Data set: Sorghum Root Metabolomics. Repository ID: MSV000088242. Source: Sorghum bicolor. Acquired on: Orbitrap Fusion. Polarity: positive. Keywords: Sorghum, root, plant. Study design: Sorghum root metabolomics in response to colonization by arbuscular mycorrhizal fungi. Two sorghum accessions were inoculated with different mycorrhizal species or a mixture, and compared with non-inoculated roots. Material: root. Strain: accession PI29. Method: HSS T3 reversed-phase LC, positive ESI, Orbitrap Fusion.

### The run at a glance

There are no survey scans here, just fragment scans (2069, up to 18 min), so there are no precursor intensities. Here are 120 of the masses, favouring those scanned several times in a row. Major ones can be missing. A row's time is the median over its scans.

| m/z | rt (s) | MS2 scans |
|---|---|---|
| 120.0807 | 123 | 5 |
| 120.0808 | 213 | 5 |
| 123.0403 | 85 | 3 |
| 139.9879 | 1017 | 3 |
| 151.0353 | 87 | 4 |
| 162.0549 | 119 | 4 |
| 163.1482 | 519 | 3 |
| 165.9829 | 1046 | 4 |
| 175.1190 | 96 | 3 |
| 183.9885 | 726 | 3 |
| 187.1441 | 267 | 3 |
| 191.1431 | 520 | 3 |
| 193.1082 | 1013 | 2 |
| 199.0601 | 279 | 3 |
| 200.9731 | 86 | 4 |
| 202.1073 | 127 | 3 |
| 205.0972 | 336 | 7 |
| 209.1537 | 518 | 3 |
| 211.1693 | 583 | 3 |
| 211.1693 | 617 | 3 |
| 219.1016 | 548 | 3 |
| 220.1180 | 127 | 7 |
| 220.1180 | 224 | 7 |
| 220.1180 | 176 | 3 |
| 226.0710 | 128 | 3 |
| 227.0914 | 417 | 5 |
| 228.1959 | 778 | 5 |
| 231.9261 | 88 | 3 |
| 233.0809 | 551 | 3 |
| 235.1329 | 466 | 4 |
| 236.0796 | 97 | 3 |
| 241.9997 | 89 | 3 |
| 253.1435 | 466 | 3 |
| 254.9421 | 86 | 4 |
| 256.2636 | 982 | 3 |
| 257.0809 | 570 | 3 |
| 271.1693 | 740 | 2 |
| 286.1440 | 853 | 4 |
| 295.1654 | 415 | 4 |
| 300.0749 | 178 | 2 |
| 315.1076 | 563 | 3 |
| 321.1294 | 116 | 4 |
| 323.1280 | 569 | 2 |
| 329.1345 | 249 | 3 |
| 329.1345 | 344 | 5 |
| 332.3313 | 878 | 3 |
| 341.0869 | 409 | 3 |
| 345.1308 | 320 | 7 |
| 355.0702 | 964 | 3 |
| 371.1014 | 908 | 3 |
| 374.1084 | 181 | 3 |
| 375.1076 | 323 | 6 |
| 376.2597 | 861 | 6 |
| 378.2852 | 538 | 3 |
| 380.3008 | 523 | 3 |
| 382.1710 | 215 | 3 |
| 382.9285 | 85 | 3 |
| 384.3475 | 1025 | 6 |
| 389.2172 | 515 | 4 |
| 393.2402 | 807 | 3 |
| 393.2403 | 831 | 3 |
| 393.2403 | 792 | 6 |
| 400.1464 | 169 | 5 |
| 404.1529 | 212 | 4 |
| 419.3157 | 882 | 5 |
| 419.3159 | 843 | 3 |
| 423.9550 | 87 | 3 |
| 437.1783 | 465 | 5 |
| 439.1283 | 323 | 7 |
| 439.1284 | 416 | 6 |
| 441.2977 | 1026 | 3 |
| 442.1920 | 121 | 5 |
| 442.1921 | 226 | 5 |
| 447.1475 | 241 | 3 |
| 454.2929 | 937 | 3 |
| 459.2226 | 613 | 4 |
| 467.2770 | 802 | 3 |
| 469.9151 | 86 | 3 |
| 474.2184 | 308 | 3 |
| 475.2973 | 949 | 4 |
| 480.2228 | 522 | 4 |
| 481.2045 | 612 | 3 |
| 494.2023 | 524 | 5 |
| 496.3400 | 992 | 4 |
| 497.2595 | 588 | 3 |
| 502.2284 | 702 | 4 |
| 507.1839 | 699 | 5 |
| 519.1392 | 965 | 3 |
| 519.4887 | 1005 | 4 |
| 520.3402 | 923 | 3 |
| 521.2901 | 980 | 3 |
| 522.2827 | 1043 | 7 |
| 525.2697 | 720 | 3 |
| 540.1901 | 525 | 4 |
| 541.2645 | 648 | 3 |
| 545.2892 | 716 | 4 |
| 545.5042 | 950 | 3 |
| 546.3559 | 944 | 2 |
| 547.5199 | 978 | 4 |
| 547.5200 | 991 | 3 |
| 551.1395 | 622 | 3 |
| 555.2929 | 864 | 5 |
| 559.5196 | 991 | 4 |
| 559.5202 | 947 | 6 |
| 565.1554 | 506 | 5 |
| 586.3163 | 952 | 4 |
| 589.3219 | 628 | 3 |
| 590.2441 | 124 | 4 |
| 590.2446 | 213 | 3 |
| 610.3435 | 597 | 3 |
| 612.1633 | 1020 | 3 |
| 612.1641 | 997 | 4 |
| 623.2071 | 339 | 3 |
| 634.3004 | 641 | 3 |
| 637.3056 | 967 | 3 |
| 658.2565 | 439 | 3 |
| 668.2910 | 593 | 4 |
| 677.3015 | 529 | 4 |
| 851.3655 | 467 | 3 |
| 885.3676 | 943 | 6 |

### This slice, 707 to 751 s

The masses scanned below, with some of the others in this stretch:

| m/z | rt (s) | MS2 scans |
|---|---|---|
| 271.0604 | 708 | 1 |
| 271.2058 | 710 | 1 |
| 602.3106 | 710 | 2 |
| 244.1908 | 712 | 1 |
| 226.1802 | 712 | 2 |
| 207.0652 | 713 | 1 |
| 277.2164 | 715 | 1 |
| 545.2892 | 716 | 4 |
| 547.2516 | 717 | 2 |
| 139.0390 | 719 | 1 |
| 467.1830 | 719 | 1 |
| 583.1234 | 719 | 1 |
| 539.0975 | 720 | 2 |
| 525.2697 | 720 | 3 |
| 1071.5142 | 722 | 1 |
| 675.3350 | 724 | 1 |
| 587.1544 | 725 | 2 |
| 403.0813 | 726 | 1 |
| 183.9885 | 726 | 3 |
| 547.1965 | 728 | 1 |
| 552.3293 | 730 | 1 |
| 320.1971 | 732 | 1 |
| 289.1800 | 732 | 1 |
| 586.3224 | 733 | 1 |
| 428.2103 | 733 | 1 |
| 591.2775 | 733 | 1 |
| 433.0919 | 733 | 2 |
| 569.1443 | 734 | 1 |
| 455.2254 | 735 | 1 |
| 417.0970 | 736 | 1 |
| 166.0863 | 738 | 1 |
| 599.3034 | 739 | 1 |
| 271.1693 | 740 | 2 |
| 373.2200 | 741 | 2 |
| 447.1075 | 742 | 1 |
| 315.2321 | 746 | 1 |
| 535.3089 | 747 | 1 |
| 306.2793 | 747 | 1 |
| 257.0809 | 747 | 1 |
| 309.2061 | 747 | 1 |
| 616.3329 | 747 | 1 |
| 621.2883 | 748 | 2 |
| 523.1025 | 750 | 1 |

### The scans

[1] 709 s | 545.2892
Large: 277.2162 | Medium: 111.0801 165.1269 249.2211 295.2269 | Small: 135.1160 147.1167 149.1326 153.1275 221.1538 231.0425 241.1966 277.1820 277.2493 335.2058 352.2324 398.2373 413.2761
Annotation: By mass alone: 165.1269 C11H17O+, 147.1167 C11H15+, 135.1160 C10H15+, 111.0801 C7H11O+. No formula scored well. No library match.

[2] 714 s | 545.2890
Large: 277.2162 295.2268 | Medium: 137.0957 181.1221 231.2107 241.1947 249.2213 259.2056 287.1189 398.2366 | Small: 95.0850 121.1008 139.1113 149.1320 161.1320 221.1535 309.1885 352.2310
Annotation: Tentative composition C26H45N2O8S+. (p = 0.56).
Peak formulas, by exact mass: 95.0850 = C7H11+ | 121.1008 = C9H13+ | 137.0957 = C9H13O+ | 139.1113 = C9H15O+ | 149.1320 = C11H17+ | 161.1320 = C12H17+ | 181.1221 = C11H17O2+ | 221.1535 = C14H21O2+ | 231.2107 = C17H27+ | 241.1947 = C18H25+ | 249.2213 = C17H29O+ | 259.2056 = C18H27O+ | 277.2162 = C18H29O2+ | 295.2268 = C18H31O3+ | 352.2310 = C16H34NO7+ | 398.2366 = C24H34N2OS+•

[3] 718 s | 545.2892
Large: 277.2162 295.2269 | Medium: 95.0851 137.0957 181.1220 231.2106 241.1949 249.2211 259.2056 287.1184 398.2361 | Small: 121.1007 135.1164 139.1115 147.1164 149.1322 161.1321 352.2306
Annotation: Tentative composition C26H45N2O8S+. (p = 0.56).
Peak formulas, by exact mass: 95.0851 = C7H11+ | 121.1007 = C9H13+ | 135.1164 = C10H15+ | 137.0957 = C9H13O+ | 139.1115 = C9H15O+ | 147.1164 = C11H15+ | 149.1322 = C11H17+ | 161.1321 = C12H17+ | 181.1220 = C11H17O2+ | 231.2106 = C17H27+ | 241.1949 = C18H25+ | 249.2211 = C17H29O+ | 259.2056 = C18H27O+ | 277.2162 = C18H29O2+ | 287.1184 = C13H21NO4S+• | 295.2269 = C18H31O3+

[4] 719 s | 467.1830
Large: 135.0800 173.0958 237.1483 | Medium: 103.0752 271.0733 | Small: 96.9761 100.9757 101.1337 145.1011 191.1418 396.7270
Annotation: By mass alone: 145.1011 C11H13+, 135.0800 C9H11O+, 103.0752 C5H11O2+. No formula scored well. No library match.

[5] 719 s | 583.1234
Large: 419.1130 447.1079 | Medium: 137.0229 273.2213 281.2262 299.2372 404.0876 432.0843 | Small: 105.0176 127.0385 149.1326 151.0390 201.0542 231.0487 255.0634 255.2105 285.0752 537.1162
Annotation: Tentative composition C32H23O11+.

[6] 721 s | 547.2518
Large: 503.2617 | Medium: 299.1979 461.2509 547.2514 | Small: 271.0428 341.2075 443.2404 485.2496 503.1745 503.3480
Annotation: Ion C27H40NaO10+, likely [M+Na]+ of C27H40O10; structure open.

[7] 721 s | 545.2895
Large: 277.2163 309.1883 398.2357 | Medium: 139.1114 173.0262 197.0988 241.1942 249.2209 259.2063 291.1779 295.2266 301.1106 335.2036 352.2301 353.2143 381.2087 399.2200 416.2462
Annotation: Mass differences fit C5H7NO3 to 416.2462. By mass alone: 139.1114 C9H15O+. No formula scored well. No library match.

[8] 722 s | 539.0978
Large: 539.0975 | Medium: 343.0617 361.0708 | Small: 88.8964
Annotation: Tentative composition C30H19O10+.

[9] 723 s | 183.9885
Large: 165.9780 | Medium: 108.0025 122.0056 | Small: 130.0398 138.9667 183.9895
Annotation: Tentatively 2-hydroxysulfanyl-1,3-benzothiazole, OSc1nc2ccccc2s1 (C7H5NOS2, [M+H]+). (p = 0.58).
Peak formulas, by exact mass: 108.0025 = C6H4S+• | 122.0056 = C6H4NS+ (CH2OS lost) | 165.9780 = C7H4NS2+ (H2O lost) | 183.9895 = C7H6NOS2+ (precursor)
Ranked candidates for C7H5NOS2 [M+H]+: 58% 2-hydroxysulfanyl-1,3-benzothiazole, OSc1nc2ccccc2s1 | 42% not listed

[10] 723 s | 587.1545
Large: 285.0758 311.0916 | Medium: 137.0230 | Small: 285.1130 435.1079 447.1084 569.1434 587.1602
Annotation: Tentative composition C32H27O11+. (p = 0.83).
Peak formulas, by exact mass: 137.0230 = C7H5O3+ | 285.0758 = C16H13O5+ | 569.1434 = C32H25O10+ (H2O lost)

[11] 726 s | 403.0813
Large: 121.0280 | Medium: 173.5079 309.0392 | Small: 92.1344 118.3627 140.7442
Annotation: Tentative composition C23H15O7+. May be an in-source fragment. (p = 0.75).
Peak formulas, by exact mass: 121.0280 = C7H5O2+ | 309.0392 = C17H9O6+ (C6H6O lost)

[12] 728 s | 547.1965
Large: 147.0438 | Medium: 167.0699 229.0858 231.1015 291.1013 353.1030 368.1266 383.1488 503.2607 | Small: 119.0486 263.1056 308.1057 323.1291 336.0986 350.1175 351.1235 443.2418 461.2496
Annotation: Tentative composition C31H31O9+. (p = 0.74).
Peak formulas, by exact mass: 119.0486 = C8H7O+ | 147.0438 = C9H7O2+ | 167.0699 = C9H11O3+ | 229.0858 = C14H13O3+ | 231.1015 = C14H15O3+ | 263.1056 = C18H15O2+ | 291.1013 = C19H15O3+ | 383.1488 = C22H23O6+

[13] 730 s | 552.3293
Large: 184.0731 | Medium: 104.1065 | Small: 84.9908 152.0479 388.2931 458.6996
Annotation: Tentative composition C26H51NO9P+. (p = 0.77).
Peak formulas, by exact mass: 84.9908 = C3HO3+ | 104.1065 = C5H14NO+ | 184.0731 = C5H15NO4P+

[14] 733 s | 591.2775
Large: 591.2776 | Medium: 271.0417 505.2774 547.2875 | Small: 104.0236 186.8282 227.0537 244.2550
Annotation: Ion C29H44NaO11+, likely [M+Na]+ of C29H44O11; structure open. (p = 0.86).
Peak formulas, by exact mass: 227.0537 = C10H11O6+ | 271.0417 = C9H12NaO8+ | 505.2774 = C28H41O8+ (CH3NaO3 lost) | 547.2875 = C28H44NaO9+ (CO2 lost) | 591.2776 = C29H44NaO11+ (precursor)

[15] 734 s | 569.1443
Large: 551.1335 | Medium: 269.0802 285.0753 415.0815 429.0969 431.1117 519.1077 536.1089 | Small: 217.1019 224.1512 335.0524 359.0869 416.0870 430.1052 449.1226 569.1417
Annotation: Ion C32H25O10+, likely [M+H]+ of C32H24O10; structure open. (p = 0.83).
Peak formulas, by exact mass: 269.0802 = C16H13O4+ | 285.0753 = C16H13O5+ | 429.0969 = C25H17O7+ | 431.1117 = C25H19O7+ | 536.1089 = C31H20O9+• | 551.1335 = C32H23O9+ (H2O lost) | 569.1417 = C32H25O10+ (precursor)

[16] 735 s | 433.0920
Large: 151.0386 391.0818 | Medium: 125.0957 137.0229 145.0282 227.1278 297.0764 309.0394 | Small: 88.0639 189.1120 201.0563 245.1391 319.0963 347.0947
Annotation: Tentative composition C24H17O8+. This scan alone may not settle the call.

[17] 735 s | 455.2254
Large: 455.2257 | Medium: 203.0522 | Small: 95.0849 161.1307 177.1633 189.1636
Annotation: Tentative composition C21H36NaO9+. This scan alone may not settle the call. (p = 0.82).
Peak formulas, by exact mass: 95.0849 = C7H11+ | 177.1633 = C13H21+ | 189.1636 = C14H21+ | 203.0522 = C6H12NaO6+ | 455.2257 = C21H36NaO9+ (precursor)

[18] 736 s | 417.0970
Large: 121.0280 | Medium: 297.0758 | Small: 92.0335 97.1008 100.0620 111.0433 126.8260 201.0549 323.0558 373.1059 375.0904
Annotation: Ion C24H17O7+, likely [M+H]+ of C24H16O7; structure open. (p = 0.78).
Peak formulas, by exact mass: 121.0280 = C7H5O2+ | 201.0549 = C12H9O3+ | 297.0758 = C17H13O5+

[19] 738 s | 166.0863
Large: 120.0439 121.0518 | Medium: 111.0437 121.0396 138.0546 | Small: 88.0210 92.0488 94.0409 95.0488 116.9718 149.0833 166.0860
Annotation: Tentatively (NE)-N-[(4-ethoxyphenyl)methylidene]hydroxylamine, CCOc1ccc(C=NO)cc1 (C9H11NO2, [M+H]+). (p = 0.68).
Peak formulas, by exact mass: 111.0437 = C6H7O2+ (C3H5N lost) | 120.0439 = C7H6NO+ (C2H6O lost) | 121.0518 = C7H7NO+• | 138.0546 = C7H8NO2+ (C2H4 lost) | 166.0860 = C9H12NO2+ (precursor)
Ranked candidates for C9H11NO2 [M+H]+: 68% (NE)-N-[(4-ethoxyphenyl)methylidene]hydroxylamine, CCOc1ccc(C=NO)cc1 | 5% 4-(1-oxidoazetidin-1-ium-1-yl)phenol, [O-][N+]1(c2ccc(O)cc2)CCC1 | 27% not listed

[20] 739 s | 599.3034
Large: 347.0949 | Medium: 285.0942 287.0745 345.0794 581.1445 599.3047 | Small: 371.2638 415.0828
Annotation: Ion C28H48NaO12+, likely [M+Na]+ of C28H48O12; structure open. (p = 0.72).
Peak formulas, by exact mass: 285.0942 = C11H18NaO7+ | 287.0745 = C12H15O8+ | 347.0949 = C12H20NaO10+ | 415.0828 = C15H20NaO12+ | 599.3047 = C28H48NaO12+ (precursor)

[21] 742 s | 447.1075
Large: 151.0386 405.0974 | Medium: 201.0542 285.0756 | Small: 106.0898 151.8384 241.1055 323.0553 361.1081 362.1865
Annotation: Ion C25H19O8+, likely [M+H]+ of C25H18O8; structure open. (p = 0.85).
Peak formulas, by exact mass: 151.0386 = C8H7O3+ | 201.0542 = C12H9O3+ | 285.0756 = C16H13O5+

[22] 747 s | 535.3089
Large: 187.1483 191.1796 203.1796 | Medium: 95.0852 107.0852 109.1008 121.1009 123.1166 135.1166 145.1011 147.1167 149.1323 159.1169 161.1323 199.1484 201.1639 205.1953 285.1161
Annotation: By mass alone: 161.1323 C12H17+, 149.1323 C11H17+, 147.1167 C11H15+, 145.1011 C11H13+, 135.1166 C10H15+, 123.1166 C9H15+, 121.1009 C9H13+, 109.1008 C8H13+, 107.0852 C8H11+, 95.0852 C7H11+. No formula scored well. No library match.

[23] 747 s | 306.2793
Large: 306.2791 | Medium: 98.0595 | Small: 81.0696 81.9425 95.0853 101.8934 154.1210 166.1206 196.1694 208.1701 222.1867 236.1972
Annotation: Ion C20H36NO+, likely [M+H]+ of C20H35NO; structure open. This scan alone may not settle the call. (p = 0.75).
Peak formulas, by exact mass: 81.0696 = C6H9+ | 95.0853 = C7H11+ | 98.0595 = C5H8NO+ | 196.1694 = C12H22NO+ | 306.2791 = C20H36NO+ (precursor)

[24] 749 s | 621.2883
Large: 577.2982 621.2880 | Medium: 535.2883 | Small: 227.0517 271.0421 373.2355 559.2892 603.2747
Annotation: Ion C30H46NaO12+, likely [M+Na]+ of C30H46O12; structure open. (p = 0.95).
Peak formulas, by exact mass: 535.2883 = C29H43O9+ (CH3NaO3 lost) | 577.2982 = C29H46NaO10+ (CO2 lost) | 621.2880 = C30H46NaO12+ (precursor)

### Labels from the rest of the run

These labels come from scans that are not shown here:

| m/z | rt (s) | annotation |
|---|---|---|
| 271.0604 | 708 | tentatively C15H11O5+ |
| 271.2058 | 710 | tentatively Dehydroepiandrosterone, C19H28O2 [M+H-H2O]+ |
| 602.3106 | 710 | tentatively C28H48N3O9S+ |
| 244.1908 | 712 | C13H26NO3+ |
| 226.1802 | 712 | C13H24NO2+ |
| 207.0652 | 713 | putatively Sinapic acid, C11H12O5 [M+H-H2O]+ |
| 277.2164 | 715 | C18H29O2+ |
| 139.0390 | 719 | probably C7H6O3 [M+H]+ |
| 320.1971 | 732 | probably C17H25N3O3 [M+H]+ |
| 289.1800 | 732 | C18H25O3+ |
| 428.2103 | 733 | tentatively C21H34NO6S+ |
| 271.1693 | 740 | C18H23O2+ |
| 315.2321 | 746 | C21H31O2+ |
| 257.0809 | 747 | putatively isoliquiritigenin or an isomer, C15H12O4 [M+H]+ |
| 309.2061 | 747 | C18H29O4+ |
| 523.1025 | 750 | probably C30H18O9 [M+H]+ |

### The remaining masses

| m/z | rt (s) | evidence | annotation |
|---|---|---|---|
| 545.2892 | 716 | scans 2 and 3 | tentatively C26H45N2O8S+ |
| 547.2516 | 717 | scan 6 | probably C27H40O10 [M+Na]+ |
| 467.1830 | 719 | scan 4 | unknown |
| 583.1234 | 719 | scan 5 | tentatively C32H23O11+ |
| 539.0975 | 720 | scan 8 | tentatively C30H19O10+ |
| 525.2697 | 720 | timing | probably [M+H]+ of the molecule that gives 547.2516 (C27H40O10) |
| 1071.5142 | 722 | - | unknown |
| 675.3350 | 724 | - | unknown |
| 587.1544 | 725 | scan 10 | tentatively C32H27O11+ |
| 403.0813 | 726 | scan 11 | tentatively C23H15O7+ |
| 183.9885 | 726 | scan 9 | tentatively 2-hydroxysulfanyl-1,3-benzothiazole, C7H5NOS2 [M+H]+, usually a lab contaminant |
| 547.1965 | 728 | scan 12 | tentatively C31H31O9+ |
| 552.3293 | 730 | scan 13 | tentatively C26H51NO9P+ |
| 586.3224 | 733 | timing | probably [M+NH4]+ of the molecule that gives 591.2775 (C29H44O11) |
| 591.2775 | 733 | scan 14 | probably C29H44O11 [M+Na]+ |
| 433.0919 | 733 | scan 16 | tentatively C24H17O8+ |
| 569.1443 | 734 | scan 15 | probably C32H24O10 [M+H]+ |
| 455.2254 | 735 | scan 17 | tentatively C21H36NaO9+ |
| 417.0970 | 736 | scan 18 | probably C24H16O7 [M+H]+ |
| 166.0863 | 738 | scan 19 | tentatively (NE)-N-[(4-ethoxyphenyl)methylidene]hydroxylamine, C9H11NO2 [M+H]+ |
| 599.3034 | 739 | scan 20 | probably C28H48O12 [M+Na]+ |
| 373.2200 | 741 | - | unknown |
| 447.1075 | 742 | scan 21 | probably C25H18O8 [M+H]+ |
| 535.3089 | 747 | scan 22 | unknown |
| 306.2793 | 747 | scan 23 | probably C20H35NO [M+H]+ |
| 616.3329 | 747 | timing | probably [M+NH4]+ of the molecule that gives 621.2883 (C30H46O12) |
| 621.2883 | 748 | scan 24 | probably C30H46O12 [M+Na]+ |

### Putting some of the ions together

- At 717 s, 2 masses probably come from one molecule, C27H40O10: 547.2516 [M+Na]+ and 525.2697 [M+H]+.
- At 733 s, 2 masses probably come from one molecule, C29H44O11: 591.2775 [M+Na]+ and 586.3224 [M+NH4]+.
- At 748 s, 2 masses probably come from one molecule, C30H46O12: 621.2883 [M+Na]+ and 616.3329 [M+NH4]+.